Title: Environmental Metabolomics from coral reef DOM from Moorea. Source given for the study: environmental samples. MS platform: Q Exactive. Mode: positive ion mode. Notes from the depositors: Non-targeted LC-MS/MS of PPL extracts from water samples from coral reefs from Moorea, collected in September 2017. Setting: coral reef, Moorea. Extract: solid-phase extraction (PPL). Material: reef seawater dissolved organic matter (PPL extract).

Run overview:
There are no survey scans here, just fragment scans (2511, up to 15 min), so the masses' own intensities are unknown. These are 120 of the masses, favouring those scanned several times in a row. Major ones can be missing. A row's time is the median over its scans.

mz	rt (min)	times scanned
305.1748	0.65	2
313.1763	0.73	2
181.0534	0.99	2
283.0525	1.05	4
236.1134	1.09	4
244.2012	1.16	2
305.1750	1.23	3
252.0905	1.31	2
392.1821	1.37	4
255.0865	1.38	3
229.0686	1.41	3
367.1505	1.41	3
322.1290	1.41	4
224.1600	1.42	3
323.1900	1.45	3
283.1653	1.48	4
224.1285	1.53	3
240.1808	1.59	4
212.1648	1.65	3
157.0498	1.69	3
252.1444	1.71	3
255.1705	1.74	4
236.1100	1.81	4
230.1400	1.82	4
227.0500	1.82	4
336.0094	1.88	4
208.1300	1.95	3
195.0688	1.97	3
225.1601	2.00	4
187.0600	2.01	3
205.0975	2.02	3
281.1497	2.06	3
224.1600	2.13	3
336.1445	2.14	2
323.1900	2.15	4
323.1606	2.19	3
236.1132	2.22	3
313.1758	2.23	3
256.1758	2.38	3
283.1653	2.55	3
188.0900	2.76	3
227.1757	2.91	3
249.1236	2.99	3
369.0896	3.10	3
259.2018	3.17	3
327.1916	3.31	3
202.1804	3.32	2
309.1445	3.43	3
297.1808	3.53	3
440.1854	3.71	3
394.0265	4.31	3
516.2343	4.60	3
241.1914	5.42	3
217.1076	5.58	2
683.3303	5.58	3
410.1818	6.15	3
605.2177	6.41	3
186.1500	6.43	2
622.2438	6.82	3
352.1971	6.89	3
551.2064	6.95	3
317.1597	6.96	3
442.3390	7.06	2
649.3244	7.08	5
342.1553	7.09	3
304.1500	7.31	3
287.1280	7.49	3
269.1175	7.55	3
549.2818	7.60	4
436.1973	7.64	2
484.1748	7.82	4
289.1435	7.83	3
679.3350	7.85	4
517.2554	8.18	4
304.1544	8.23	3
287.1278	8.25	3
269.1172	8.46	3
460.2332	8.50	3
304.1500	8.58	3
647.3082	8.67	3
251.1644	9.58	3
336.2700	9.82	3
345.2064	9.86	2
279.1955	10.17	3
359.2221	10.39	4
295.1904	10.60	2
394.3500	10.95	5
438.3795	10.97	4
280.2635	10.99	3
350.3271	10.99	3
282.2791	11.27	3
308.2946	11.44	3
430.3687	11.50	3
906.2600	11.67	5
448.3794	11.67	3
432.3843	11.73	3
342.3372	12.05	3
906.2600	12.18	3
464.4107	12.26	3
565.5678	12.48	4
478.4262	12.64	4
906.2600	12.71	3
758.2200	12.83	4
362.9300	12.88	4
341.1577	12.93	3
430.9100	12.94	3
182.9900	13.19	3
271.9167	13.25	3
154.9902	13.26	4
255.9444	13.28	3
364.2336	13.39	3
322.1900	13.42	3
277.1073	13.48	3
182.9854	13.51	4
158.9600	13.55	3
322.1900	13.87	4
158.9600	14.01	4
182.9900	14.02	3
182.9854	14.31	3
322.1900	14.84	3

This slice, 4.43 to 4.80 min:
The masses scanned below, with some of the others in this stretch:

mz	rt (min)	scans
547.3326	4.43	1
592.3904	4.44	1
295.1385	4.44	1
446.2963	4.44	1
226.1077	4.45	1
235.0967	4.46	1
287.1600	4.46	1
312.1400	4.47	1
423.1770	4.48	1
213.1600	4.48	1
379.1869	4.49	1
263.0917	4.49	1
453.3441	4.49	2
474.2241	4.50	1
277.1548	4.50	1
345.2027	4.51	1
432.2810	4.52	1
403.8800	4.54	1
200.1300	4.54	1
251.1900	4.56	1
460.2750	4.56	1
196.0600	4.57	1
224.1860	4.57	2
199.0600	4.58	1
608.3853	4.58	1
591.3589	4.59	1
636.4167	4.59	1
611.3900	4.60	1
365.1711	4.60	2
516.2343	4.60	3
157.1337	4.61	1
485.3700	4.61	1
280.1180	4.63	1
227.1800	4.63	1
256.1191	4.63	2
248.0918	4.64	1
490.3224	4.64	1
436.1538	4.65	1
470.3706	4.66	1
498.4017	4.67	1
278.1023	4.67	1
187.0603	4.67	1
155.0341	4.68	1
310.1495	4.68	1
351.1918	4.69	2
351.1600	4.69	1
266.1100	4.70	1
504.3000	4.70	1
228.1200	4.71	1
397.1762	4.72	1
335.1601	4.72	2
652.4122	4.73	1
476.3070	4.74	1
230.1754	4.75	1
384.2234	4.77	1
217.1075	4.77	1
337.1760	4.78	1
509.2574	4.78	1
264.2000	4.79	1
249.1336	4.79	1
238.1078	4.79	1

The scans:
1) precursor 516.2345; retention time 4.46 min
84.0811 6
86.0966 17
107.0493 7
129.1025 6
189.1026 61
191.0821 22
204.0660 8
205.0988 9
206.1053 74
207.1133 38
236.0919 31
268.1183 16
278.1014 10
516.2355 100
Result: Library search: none. Formula: undetermined. Small ions: 129.1025 C6H13N2O+, 107.0493 C7H7O+, 86.0966 C5H12N+, 84.0811 C5H10N+. Often a marker: 86.0966 (leucine or isoleucine immonium); isomers are possible.

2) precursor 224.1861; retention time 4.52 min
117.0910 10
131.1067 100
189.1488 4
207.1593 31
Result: Ion C10H26NO4+, likely [M+NH4]+ of C10H22O4; structure open.
Chance of each structure for C10H22O4 [M+NH4]+: 0.08 COCC(C)OCC(C)OCC(C)O; 0.07 3-[3-(3-methoxypropoxy)propoxy]propan-1-ol, COCCCOCCCOCCCO; 0.07 1-[1-(2-methoxypropoxy)propan-2-yloxy]propan-2-ol, COC(C)COCC(C)OCC(C)O; 0.03 1-[2-(2-methoxypropoxy)propoxy]propan-2-ol, COC(C)COC(C)COCC(C)O; 0.75 something else
Peaks: 207.1593 = C10H23O4+ (NH3 lost); 189.1488 = C10H21O3+ (H2O + NH3 lost); 131.1067 = C7H15O2+; 117.0910 = C6H13O2+

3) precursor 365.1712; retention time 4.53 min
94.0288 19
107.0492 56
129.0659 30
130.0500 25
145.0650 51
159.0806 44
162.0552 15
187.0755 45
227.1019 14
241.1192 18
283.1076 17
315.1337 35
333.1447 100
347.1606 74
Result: Ion C18H25N2O6+, likely [M+H]+ of C18H24N2O6; structure open.
Peaks: 347.1606 = C18H23N2O5+ (H2O lost); 333.1447 = C17H21N2O5+ (CH4O lost); 315.1337 = C17H19N2O4+; 283.1076 = C16H15N2O3+; 241.1192 = C11H17N2O4+; 187.0755 = C12H11O2+; 162.0552 = C9H8NO2+; 159.0806 = C11H11O+; 145.0650 = C10H9O+; 130.0500 = C5H8NO3+; 129.0659 = C5H9N2O2+; 107.0492 = C7H7O+; 94.0288 = C5H4NO+

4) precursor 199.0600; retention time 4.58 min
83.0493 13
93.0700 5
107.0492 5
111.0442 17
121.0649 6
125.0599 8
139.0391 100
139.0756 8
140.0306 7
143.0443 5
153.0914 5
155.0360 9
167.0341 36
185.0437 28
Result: Ion C9H11O5+, likely [M+H]+ of C9H10O5; structure open.
Peaks: 185.0437 = C8H9O5+ (CH2 lost); 167.0341 = C8H7O4+ (CH4O lost); 139.0391 = C7H7O3+ (C2H4O2 lost); 125.0599 = C7H9O2+ (C2H2O3 lost); 121.0649 = C8H9O+ (CH2O4 lost); 111.0442 = C6H7O2+ (C3H4O3 lost); 107.0492 = C7H7O+ (C2H4O4 lost); 93.0700 = C7H9+; 83.0493 = C5H7O+

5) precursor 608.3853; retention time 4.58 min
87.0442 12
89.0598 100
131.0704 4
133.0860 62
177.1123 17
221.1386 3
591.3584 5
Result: Formula C26H54O14, ion [M+NH4]+. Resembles HO-PEG13-OH (OCCOCCOCCOCCOCCOCCOCCOCCOCCOCCOCCOCCOCCO) but not peak for peak; possibly an isomer.
Peaks: 221.1386 = C10H21O5+; 177.1123 = C8H17O4+; 133.0860 = C6H13O3+; 89.0598 = C4H9O2+; 87.0442 = C4H7O2+

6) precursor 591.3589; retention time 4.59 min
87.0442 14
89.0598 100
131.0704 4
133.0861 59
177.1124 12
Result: Elutes with scan 5, and the two masses fit one molecule, C26H54O14, as [M+NH4]+ there and [M+H]+ here. HO-PEG13-OH, C26H54O14, [M+H]+, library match (level 2). SMILES OCCOCCOCCOCCOCCOCCOCCOCCOCCOCCOCCOCCOCCO.
Peaks: 177.1124 = C8H17O4+; 133.0861 = C6H13O3+; 131.0704 = C6H11O3+; 89.0598 = C4H9O2+; 87.0442 = C4H7O2+

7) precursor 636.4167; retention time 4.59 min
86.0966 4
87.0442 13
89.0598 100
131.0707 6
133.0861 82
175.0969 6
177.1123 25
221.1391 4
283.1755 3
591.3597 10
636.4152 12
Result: Ion C28H62NO14+, likely [M+NH4]+ of C28H58O14; structure open. Likely class: Organooxygen compounds.
Chance of each structure for C28H58O14 [M+NH4]+: 0.19 CCOCCOCCOCCOCCOCCOCCOCCOCCOCCOCCOCCOCCOCCO; 0.13 OCCOCCOCCOCCOCCOCCOCCCCOCCOCCOCCOCCOCCOCCO (in silico); 0.68 something else
Peaks: 636.4152 = precursor; 591.3597 = C26H55O14+ (C2H7N lost); 221.1391 = C10H21O5+; 177.1123 = C8H17O4+; 175.0969 = C8H15O4+; 133.0861 = C6H13O3+; 131.0707 = C6H11O3+; 89.0598 = C4H9O2+; 87.0442 = C4H7O2+

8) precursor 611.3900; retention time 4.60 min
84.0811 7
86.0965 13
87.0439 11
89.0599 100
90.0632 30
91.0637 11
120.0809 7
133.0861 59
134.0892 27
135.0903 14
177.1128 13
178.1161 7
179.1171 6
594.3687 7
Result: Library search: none. Formula: undetermined. Small ions: 133.0861 C6H13O3+, 120.0809 C8H10N+, 89.0599 C4H9O2+, 87.0439 C4H7O2+, 86.0965 C5H12N+, 84.0811 C5H10N+. Often a marker: 133.0861 (polyethylene glycol unit), 89.0599 (polyethylene glycol unit); isomers are possible.

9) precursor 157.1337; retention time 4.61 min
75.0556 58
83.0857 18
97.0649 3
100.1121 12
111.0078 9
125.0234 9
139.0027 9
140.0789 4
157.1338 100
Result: [M+H]+ of C8H16N2O; best candidate, uncertain: 1-cyclohexyl-3-methylurea, CNC(=O)NC1CCCCC1.
Chance of each structure for C8H16N2O [M+H]+: 0.58 1-cyclohexyl-3-methylurea, CNC(=O)NC1CCCCC1; 0.42 something else
Peaks: 157.1338 = precursor; 100.1121 = C6H14N+ (C2H3NO lost); 97.0649 = C6H9O+ (C2H8N2 lost); 83.0857 = C6H11+ (C2H6N2O lost); 75.0556 = C2H7N2O+ (C6H10 lost)

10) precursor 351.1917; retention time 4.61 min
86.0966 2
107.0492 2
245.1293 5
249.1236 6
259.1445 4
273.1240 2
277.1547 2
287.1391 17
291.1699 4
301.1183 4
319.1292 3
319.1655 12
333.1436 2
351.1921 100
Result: Best ion formula, uncertain: C18H27N2O5+.
Peaks: 351.1921 = precursor; 319.1655 = C17H23N2O4+ (CH4O lost); 291.1699 = C16H23N2O3+ (C2H4O2 lost); 287.1391 = C16H19N2O3+; 277.1547 = C15H21N2O3+ (C3H6O2 lost); 273.1240 = C15H17N2O3+; 259.1445 = C15H19N2O2+ (C3H8O3 lost); 249.1236 = C13H17N2O3+; 245.1293 = C14H17N2O2+; 107.0492 = C7H7O+; 86.0966 = C5H12N+

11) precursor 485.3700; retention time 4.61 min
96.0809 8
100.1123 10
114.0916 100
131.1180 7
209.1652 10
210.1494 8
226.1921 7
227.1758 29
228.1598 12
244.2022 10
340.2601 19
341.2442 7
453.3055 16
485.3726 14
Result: Ion C25H49N4O5+, likely [M+H]+ of C25H48N4O5; structure open. A better scan would help confirm this.
Peaks: 485.3726 = precursor; 341.2442 = C18H33N2O4+; 340.2601 = C18H34N3O3+; 244.2022 = C12H26N3O2+; 228.1598 = C12H22NO3+; 227.1758 = C12H23N2O2+; 226.1921 = C12H24N3O+; 210.1494 = C12H20NO2+; 209.1652 = C12H21N2O+; 131.1180 = C6H15N2O+; 114.0916 = C6H12NO+; 100.1123 = C6H14N+; 96.0809 = C6H10N+

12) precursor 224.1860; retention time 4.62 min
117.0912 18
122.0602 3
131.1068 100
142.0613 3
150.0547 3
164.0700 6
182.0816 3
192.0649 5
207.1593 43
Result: Ion C10H26NO4+, likely [M+NH4]+ of C10H22O4; structure open.
Chance of each structure for C10H22O4 [M+NH4]+: 0.08 COCC(C)OCC(C)OCC(C)O; 0.07 3-[3-(3-methoxypropoxy)propoxy]propan-1-ol, COCCCOCCCOCCCO; 0.07 1-[1-(2-methoxypropoxy)propan-2-yloxy]propan-2-ol, COC(C)COCC(C)OCC(C)O; 0.03 1-[2-(2-methoxypropoxy)propoxy]propan-2-ol, COC(C)COC(C)COCC(C)O; 0.75 something else
Peaks: 207.1593 = C10H23O4+ (NH3 lost); 131.1068 = C7H15O2+; 117.0912 = C6H13O2+

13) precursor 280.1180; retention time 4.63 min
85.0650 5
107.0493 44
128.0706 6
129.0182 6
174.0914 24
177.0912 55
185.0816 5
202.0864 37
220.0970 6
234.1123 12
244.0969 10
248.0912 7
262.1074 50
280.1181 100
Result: Ion formula C14H18NO5+; adduct and structure open.
Peaks: 280.1181 = precursor; 262.1074 = C14H16NO4+ (H2O lost); 248.0912 = C13H14NO4+ (CH4O lost); 244.0969 = C14H14NO3+ (2 H2O lost); 234.1123 = C13H16NO3+ (CH2O2 lost); 220.0970 = C12H14NO3+ (C2H4O2 lost); 202.0864 = C12H12NO2+ (C2H6O3 lost); 185.0816 = C9H13O4+ (C5H5NO lost); 177.0912 = C11H13O2+; 174.0914 = C11H12NO+; 129.0182 = C5H5O4+; 128.0706 = C6H10NO2+; 107.0493 = C7H7O+; 85.0650 = C5H9O+

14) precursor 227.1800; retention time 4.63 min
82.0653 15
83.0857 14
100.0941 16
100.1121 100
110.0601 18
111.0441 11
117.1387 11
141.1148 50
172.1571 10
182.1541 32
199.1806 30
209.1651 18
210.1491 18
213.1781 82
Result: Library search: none. Formula: undetermined. Small ions: 83.0857 C6H11+.

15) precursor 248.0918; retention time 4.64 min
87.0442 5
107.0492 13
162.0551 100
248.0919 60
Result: Best ion formula, uncertain: C13H14NO4+.
Peaks: 248.0919 = precursor; 162.0551 = C9H8NO2+ (C4H6O2 lost); 107.0492 = C7H7O+; 87.0442 = C4H7O2+

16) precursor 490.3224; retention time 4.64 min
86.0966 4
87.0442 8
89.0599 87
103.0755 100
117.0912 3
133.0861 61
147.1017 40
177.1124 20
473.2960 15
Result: Likely COCCOCCOCCOCCOCCOCCOCCOCCOCCOCCO (C21H44O11, [M+NH4]+).
Chance of each structure for C21H44O11 [M+NH4]+: 0.75 COCCOCCOCCOCCOCCOCCOCCOCCOCCOCCO; 0.25 something else
Peaks: 473.2960 = C21H45O11+ (NH3 lost); 177.1124 = C8H17O4+; 147.1017 = C7H15O3+; 133.0861 = C6H13O3+; 103.0755 = C5H11O2+; 89.0599 = C4H9O2+; 87.0442 = C4H7O2+

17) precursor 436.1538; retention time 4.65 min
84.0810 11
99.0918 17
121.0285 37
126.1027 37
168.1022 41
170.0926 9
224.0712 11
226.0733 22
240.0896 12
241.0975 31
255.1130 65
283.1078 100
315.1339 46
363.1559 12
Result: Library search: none. Tentative formulas, best first: C20H26N3O6S+, score 0.78. The first would be C20H25N3O6S as [M+H]+. Under C20H26N3O6S+: assigned ions: 363.1559 C18H23N2O6+, 315.1339 C17H19N2O4+, 283.1078 C16H15N2O3+, 255.1130 C15H15N2O2+, 241.0975 C14H13N2O2+, 170.0926 C7H12N3O2+, 168.1022 C9H14NO2+, 126.1027 C6H12N3+, 121.0285 C7H5O2+, 99.0918 C5H11N2+, 84.0810 C5H10N+.

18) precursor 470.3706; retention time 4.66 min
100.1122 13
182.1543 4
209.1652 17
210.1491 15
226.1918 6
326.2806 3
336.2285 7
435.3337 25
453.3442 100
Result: [M+NH4]+ of C24H44N4O4; best candidate, uncertain: O=C1CCCCC(=O)NCCCCCCNC(=O)CCCCC(=O)NCCCCCCN1.
Chance of each structure for C24H44N4O4 [M+NH4]+: 0.68 O=C1CCCCC(=O)NCCCCCCNC(=O)CCCCC(=O)NCCCCCCN1; 0.32 something else
Peaks: 453.3442 = C24H45N4O4+ (NH3 lost); 435.3337 = C24H43N4O3+ (H2O + NH3 lost); 226.1918 = C12H24N3O+; 210.1491 = C12H20NO2+; 209.1652 = C12H21N2O+; 100.1122 = C6H14N+

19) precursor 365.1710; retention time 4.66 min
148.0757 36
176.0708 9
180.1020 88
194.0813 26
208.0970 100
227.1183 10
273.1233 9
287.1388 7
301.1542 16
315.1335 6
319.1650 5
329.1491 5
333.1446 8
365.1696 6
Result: Ion formula C18H25N2O6+; adduct and structure open.
Peaks: 365.1696 = precursor; 333.1446 = C17H21N2O5+ (CH4O lost); 329.1491 = C18H21N2O4+ (2 H2O lost); 319.1650 = C17H23N2O4+ (CH2O2 lost); 315.1335 = C17H19N2O4+; 301.1542 = C17H21N2O3+ (CH2O2 + H2O lost); 287.1388 = C16H19N2O3+ (C2H6O3 lost); 273.1233 = C15H17N2O3+ (C3H8O3 lost); 227.1183 = C14H15N2O+; 208.0970 = C11H14NO3+; 194.0813 = C10H12NO3+; 180.1020 = C10H14NO2+; 176.0708 = C10H10NO2+; 148.0757 = C9H10NO+

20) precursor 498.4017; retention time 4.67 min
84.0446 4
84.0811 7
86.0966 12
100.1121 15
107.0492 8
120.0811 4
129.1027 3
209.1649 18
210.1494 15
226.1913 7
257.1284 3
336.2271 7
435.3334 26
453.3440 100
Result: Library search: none. Formula: undetermined. Mass differences fit C2H7N to 453.3440. Small ions: 107.0492 C7H7O+, 100.1121 C6H14N+, 86.0966 C5H12N+, 84.0811 C5H10N+.

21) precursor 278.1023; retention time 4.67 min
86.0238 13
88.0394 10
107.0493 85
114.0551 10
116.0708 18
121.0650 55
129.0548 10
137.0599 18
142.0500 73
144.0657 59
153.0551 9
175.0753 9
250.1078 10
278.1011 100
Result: Ion formula C14H16NO5+; adduct and structure open.
Peaks: 278.1011 = precursor; 250.1078 = C13H16NO4+ (CO lost); 175.0753 = C11H11O2+; 153.0551 = C8H9O3+; 144.0657 = C6H10NO3+; 142.0500 = C6H8NO3+; 137.0599 = C8H9O2+; 129.0548 = C6H9O3+; 121.0650 = C8H9O+; 116.0708 = C5H10NO2+; 114.0551 = C5H8NO2+; 107.0493 = C7H7O+; 88.0394 = C3H6NO2+; 86.0238 = C3H4NO2+

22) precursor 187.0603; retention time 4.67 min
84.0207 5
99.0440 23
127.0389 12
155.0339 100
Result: Ion C8H11O5+, likely [M+H]+ of C8H10O5; structure open.
Chance of each structure for C8H10O5 [M+H]+: 0.08 5,6-dimethoxybenzene-1,2,4-triol, COc1c(O)cc(O)c(O)c1OC; 0.07 3,6-dimethoxybenzene-1,2,4-triol, COc1cc(O)c(OC)c(O)c1O (in silico); 0.04 2,4-dimethoxybenzene-1,3,5-triol, COc1c(O)cc(O)c(OC)c1O; 0.04 4R-Talactone B, COC(=O)CC1=C(O)C(=O)OC1C; 0.77 something else
Peaks: 155.0339 = C7H7O4+ (CH4O lost); 127.0389 = C6H7O3+ (C2H4O2 lost); 99.0440 = C5H7O2+ (C3H4O3 lost)

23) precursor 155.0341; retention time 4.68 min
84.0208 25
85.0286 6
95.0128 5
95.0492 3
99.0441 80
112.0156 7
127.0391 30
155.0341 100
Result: Ion formula C7H7O4+; adduct and structure open. Possibly formed in the source.
Peaks: 155.0341 = precursor; 127.0391 = C6H7O3+ (CO lost); 99.0441 = C5H7O2+ (C2O2 lost); 95.0128 = C5H3O2+ (C2H4O2 lost); 85.0286 = C4H5O2+ (C3H2O2 lost)

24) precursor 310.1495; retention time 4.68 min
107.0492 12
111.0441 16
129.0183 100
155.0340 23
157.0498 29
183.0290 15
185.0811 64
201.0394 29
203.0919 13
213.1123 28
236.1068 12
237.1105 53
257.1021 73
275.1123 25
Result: Ion C12H24NO8+, likely [M+NH4]+ of C12H20O8; structure open.
Peaks: 275.1123 = C12H19O7+ (H2O + NH3 lost); 257.1021 = C12H17O6+ (2 H2O + NH3 lost); 213.1123 = C11H17O4+; 203.0919 = C9H15O5+; 185.0811 = C9H13O4+; 157.0498 = C7H9O4+; 155.0340 = C7H7O4+; 129.0183 = C5H5O4+; 111.0441 = C6H7O2+; 107.0492 = C7H7O+

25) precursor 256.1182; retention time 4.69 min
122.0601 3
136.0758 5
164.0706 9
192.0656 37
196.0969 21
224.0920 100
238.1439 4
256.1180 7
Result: Ion formula C12H18NO5+; adduct and structure open.
Peaks: 256.1180 = precursor; 224.0920 = C11H14NO4+ (CH4O lost); 196.0969 = C10H14NO3+ (C2H4O2 lost); 192.0656 = C10H10NO3+; 164.0706 = C9H10NO2+ (C3H8O3 lost); 136.0758 = C8H10NO+

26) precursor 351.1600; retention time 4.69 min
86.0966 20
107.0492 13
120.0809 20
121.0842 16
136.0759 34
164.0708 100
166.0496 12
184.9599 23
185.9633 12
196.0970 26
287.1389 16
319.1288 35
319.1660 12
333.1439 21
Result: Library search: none. Formula: undetermined. Small ions: 136.0759 C8H10NO+, 120.0809 C8H10N+, 107.0492 C7H7O+, 86.0966 C5H12N+. Often a marker: 136.0759 (tyrosine immonium), 120.0809 (phenylalanine immonium), 86.0966 (leucine or isoleucine immonium); isomers are possible.

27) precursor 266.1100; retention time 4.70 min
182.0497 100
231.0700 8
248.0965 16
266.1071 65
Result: Ion C11H16N5OS+, likely [M+H]+ of C11H15N5OS; structure open.
Chance of each structure for C11H15N5OS [M+H]+: 0.34 CSc1nc(NCC=C(C)CO)c2[nH]cnc2n1; 0.66 something else
Peaks: 266.1071 = precursor; 248.0965 = C11H14N5S+ (H2O lost); 231.0700 = C11H11N4S+ (H2O + NH3 lost); 182.0497 = C6H8N5S+ (C5H8O lost)

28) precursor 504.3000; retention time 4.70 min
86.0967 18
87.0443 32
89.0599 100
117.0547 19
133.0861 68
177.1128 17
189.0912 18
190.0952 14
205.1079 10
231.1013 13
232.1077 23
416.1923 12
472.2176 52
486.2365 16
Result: Best ion formula, uncertain: C21H46NO12+. A better scan would help confirm this.
Chance of each structure for C21H42O12 [M+NH4]+: 0.09 O=C(O)CCOCCOCCOCCOCCOCCOCCOCCOCCOCCO; 0.04 COC(=O)COCCOCCOCCOCCOCCOCCOCCOCCOCCO; 0.87 something else
Peaks: 231.1013 = C14H15O3+; 205.1079 = C9H17O5+; 189.0912 = C12H13O2+; 177.1128 = C8H17O4+; 133.0861 = C6H13O3+; 117.0547 = C5H9O3+; 89.0599 = C4H9O2+; 87.0443 = C4H7O2+

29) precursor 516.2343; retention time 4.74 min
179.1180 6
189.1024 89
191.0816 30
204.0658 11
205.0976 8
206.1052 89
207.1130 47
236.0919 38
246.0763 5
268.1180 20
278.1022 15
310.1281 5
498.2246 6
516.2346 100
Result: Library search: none. Tentative formulas, best first: C26H34N3O8+, score 0.66. The first would be C26H33N3O8 as [M+H]+. Under C26H34N3O8+: assigned product ions: 498.2246 C26H32N3O7+, 310.1281 C15H20NO6+, 278.1022 C14H16NO5+, 268.1180 C13H18NO5+, 246.0763 C13H12NO4+, 236.0919 C12H14NO4+, 207.1130 C11H15N2O2+, 205.0976 C11H13N2O2+, 204.0658 C11H10NO3+, 191.0816 C10H11N2O2+, 189.1024 C11H13N2O+, 179.1180 C10H15N2O+.

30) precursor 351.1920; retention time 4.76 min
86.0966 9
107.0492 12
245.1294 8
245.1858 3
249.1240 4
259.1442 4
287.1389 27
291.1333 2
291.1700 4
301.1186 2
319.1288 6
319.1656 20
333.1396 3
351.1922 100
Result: Best ion formula, uncertain: C18H27N2O5+.
Peaks: 351.1922 = precursor; 319.1656 = C17H23N2O4+ (CH4O lost); 291.1700 = C16H23N2O3+ (C2H4O2 lost); 291.1333 = C15H19N2O4+ (C3H8O lost); 287.1389 = C16H19N2O3+; 259.1442 = C15H19N2O2+ (C3H8O3 lost); 249.1240 = C13H17N2O3+; 245.1294 = C14H17N2O2+; 107.0492 = C7H7O+; 86.0966 = C5H12N+

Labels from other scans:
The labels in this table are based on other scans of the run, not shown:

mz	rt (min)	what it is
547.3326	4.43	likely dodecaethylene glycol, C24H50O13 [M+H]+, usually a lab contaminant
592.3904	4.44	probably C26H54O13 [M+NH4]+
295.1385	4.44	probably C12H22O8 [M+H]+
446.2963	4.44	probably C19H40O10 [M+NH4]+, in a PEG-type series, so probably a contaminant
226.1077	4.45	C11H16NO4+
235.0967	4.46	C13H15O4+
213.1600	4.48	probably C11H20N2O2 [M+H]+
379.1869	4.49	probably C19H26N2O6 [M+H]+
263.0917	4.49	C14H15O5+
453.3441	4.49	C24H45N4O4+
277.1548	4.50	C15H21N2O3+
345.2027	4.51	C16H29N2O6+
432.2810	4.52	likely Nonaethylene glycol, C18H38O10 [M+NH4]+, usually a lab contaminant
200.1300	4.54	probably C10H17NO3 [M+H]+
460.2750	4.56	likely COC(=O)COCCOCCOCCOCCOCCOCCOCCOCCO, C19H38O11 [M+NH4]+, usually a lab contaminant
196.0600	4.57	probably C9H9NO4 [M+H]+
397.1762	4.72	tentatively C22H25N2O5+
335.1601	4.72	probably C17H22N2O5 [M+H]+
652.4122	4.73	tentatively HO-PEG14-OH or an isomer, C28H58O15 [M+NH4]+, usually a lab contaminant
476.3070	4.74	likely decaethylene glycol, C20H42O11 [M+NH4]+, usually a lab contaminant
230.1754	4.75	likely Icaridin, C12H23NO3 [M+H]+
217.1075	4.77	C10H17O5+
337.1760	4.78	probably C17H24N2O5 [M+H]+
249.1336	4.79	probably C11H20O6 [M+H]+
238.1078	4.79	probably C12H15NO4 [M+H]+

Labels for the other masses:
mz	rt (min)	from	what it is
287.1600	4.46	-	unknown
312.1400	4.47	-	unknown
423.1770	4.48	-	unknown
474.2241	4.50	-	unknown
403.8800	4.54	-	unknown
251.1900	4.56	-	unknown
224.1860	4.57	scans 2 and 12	probably C10H22O4 [M+NH4]+
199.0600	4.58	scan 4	probably C9H10O5 [M+H]+
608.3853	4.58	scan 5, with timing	probably [M+NH4]+ of the molecule that gives 591.3589 (putatively HO-PEG13-OH), usually a lab contaminant
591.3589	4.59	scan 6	putatively HO-PEG13-OH, C26H54O14 [M+H]+, usually a lab contaminant
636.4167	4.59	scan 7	probably C28H58O14 [M+NH4]+
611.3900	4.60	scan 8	unknown
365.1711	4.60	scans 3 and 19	probably C18H24N2O6 [M+H]+
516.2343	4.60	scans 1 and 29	unknown
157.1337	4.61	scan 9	tentatively 1-cyclohexyl-3-methylurea, C8H16N2O [M+H]+, usually a lab contaminant
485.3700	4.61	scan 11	probably C25H48N4O5 [M+H]+
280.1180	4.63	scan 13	C14H18NO5+
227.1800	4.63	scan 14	unknown
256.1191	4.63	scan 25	C12H18NO5+
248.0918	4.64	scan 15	tentatively C13H14NO4+
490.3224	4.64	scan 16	likely COCCOCCOCCOCCOCCOCCOCCOCCOCCOCCO, C21H44O11 [M+NH4]+, usually a lab contaminant
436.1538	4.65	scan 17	unknown
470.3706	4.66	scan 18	tentatively O=C1CCCCC(=O)NCCCCCCNC(=O)CCCCC(=O)NCCCCCCN1, C24H44N4O4 [M+NH4]+, usually a lab contaminant
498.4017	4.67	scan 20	unknown
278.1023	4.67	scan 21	C14H16NO5+
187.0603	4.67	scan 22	probably C8H10O5 [M+H]+
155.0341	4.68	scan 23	C7H7O4+
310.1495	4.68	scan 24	probably C12H20O8 [M+NH4]+
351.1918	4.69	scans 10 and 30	tentatively C18H27N2O5+
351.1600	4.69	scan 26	unknown
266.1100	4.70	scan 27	probably C11H15N5OS [M+H]+
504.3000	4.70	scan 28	tentatively C21H46NO12+, in a PEG-type series, so probably a contaminant
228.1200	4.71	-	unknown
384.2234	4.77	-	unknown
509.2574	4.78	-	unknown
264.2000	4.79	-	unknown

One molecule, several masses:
- At 4.59 min, 2 masses probably come from one molecule, putatively HO-PEG13-OH (C26H54O14), usually a lab contaminant: 591.3589 [M+H]+ and 608.3853 [M+NH4]+.